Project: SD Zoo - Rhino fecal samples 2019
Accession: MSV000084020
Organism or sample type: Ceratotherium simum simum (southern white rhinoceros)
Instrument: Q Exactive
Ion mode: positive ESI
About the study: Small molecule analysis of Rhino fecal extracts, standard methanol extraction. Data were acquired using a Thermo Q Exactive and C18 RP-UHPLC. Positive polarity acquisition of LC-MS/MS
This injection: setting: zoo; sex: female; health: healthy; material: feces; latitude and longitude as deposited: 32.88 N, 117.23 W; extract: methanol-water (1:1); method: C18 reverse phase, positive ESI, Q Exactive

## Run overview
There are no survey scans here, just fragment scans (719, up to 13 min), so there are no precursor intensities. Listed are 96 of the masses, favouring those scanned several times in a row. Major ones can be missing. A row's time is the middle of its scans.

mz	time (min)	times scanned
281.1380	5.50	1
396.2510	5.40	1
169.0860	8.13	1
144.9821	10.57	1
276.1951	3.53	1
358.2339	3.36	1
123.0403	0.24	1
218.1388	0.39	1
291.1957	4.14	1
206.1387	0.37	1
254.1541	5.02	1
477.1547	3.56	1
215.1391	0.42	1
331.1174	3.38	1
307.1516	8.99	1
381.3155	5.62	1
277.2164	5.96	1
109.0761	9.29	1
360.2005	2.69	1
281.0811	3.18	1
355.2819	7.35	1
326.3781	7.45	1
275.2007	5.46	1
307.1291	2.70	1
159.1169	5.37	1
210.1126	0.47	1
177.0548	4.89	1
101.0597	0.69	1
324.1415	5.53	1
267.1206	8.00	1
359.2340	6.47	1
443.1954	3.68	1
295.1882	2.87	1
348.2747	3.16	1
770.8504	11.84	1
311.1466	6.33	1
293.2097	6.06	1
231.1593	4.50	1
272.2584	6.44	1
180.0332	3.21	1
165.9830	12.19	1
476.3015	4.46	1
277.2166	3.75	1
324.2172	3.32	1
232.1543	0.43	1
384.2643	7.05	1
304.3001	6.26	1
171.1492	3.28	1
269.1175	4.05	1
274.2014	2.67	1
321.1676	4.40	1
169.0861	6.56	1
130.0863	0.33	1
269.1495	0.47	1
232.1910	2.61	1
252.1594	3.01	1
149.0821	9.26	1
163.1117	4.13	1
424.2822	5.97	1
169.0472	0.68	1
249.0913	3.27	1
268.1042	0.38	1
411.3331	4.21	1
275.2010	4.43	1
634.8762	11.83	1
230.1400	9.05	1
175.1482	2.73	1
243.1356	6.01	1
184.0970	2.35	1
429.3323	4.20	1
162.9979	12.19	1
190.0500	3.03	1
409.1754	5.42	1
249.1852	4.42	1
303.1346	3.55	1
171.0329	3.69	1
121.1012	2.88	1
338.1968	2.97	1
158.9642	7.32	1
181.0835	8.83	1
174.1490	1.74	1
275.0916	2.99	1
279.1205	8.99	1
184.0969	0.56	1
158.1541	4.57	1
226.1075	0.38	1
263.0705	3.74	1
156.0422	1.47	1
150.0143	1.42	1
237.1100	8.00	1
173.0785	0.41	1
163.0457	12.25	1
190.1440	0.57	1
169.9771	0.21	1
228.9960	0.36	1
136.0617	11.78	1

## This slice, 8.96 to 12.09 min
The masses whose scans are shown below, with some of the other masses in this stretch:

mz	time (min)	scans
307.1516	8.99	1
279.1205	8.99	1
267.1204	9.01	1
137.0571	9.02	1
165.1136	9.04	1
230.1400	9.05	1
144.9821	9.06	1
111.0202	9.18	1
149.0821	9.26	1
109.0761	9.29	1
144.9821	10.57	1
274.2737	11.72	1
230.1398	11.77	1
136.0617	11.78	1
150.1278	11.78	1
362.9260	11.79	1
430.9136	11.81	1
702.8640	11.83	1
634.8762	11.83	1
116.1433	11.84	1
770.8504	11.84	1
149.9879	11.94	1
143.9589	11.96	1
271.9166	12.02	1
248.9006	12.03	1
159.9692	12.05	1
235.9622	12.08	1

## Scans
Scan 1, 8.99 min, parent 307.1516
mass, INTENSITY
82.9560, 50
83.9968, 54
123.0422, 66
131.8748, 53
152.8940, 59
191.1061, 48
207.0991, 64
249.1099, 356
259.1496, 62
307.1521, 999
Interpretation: Composition C15H24NaO5+; not identified further.
Fragment ions:
- 307.1521 C15H24NaO5+ precursor
- 249.1099 C12H18NaO4+
- 207.0991 C10H16NaO3+
- 191.1061 C12H15O2+
- 123.0422 C5H8NaO2+

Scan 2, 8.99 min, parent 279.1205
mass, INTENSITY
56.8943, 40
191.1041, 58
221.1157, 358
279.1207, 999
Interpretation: Best ion formula, uncertain: C13H20NaO5+.
Fragment ions:
- 279.1207 C13H20NaO5+ precursor
- 221.1157 C11H18NaO3+
- 191.1041 C10H16NaO2+

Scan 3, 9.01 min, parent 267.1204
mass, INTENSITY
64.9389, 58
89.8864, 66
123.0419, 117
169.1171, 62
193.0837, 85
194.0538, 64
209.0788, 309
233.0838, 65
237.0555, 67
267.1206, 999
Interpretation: Best ion formula, uncertain: C12H20NaO5+.
Fragment ions:
- 267.1206 C12H20NaO5+ precursor
- 209.0788 C9H14NaO4+
- 193.0837 C9H14NaO3+
- 123.0419 C5H8NaO2+

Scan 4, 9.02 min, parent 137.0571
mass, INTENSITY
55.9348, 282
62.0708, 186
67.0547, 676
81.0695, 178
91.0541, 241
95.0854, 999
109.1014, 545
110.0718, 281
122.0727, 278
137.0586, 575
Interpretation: Best ion formula, uncertain: C6H10NaO2+. May be an in-source fragment.

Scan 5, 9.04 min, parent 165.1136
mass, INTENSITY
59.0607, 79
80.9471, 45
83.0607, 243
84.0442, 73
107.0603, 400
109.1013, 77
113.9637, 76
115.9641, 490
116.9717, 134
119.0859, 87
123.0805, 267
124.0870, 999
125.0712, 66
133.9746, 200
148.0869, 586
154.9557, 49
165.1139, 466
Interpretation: Best ion formula, uncertain: C8H13N4+.
Fragment ions:
- 165.1139 C8H13N4+ precursor
- 148.0869 C8H10N3+
- 124.0870 C6H10N3+
- 107.0603 C6H7N2+
- 83.0607 C4H7N2+
- 59.0607 C2H7N2+

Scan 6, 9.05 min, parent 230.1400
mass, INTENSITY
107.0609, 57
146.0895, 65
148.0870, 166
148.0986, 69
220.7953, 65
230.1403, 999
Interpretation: Ion C12H16N5+, likely [M+H]+ of C12H15N5; structure open. This scan alone may not settle the call.
Fragment ions:
- 230.1403 C12H16N5+ precursor
- 148.0870 C8H10N3+
- 107.0609 C6H7N2+
Ranked candidates for C12H15N5 [M+H]+:
- Cc1cc(Nc2nc(C)cc(C)n2)nc(C)n1 (in silico) (0.05)
- Cc1cc(C)nc(Nc2nc(C)cc(C)n2)n1 (0.05)
- Cc1cc(Nc2cc(C)nc(C)n2)nc(C)n1 (0.04)
- other (0.86)

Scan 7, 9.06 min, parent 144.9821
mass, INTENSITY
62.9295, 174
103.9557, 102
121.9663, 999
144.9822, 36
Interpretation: Reads as inorganic or metal-containing ion.

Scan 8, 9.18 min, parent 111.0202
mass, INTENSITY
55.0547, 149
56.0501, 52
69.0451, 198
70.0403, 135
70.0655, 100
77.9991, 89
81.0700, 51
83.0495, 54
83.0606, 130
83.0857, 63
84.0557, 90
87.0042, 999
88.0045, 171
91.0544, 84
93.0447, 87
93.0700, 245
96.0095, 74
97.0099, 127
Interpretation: No confident match or formula.

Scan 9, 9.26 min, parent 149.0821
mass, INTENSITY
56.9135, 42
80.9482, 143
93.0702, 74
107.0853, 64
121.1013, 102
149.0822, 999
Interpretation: Best ion formula, uncertain: C7H9N4+. This scan alone may not settle the call.

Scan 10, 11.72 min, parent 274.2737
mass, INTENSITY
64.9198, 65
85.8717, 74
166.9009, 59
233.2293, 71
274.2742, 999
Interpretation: Best ion formula, uncertain: C16H36NO2+.

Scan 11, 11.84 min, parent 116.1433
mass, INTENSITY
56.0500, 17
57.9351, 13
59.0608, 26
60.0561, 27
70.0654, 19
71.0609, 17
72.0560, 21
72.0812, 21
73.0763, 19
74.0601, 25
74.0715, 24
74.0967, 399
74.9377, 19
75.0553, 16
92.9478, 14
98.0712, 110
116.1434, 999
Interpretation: Ion C7H18N+, likely [M+H]+ of C7H17N; structure open. Likely class: Organonitrogen compounds.
Fragment ions:
- 116.1434 C7H18N+ precursor
- 74.0967 C4H12N+
- 72.0812 C4H10N+

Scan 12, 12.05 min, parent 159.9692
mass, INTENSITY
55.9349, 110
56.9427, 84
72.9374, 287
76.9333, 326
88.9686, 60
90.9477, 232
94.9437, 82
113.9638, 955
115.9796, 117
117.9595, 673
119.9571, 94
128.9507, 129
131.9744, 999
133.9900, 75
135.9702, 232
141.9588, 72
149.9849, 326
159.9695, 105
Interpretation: Reads as inorganic or metal-containing ion.

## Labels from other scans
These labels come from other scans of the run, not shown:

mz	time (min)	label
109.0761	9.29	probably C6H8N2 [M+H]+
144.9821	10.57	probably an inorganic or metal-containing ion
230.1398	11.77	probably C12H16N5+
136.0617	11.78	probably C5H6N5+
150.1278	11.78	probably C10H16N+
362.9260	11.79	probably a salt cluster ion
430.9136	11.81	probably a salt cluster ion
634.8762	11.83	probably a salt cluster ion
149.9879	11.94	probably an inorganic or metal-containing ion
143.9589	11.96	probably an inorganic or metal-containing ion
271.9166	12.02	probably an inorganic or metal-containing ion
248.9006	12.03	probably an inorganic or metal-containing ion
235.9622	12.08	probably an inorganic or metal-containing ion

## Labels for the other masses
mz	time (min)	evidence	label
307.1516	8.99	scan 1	C15H24NaO5+
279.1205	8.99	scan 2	tentatively C13H20NaO5+
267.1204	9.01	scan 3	tentatively C12H20NaO5+
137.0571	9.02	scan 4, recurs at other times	tentatively C6H10NaO2+ (perhaps background, or a peak's tail)
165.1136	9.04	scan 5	tentatively C8H13N4+
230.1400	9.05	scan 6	probably C12H15N5 [M+H]+
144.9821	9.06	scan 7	probably an inorganic or metal-containing ion
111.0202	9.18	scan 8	not assigned
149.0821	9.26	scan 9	tentatively C7H9N4+
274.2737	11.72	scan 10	tentatively C16H36NO2+
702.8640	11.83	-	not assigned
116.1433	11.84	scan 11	probably C7H17N [M+H]+
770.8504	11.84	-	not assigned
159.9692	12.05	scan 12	probably an inorganic or metal-containing ion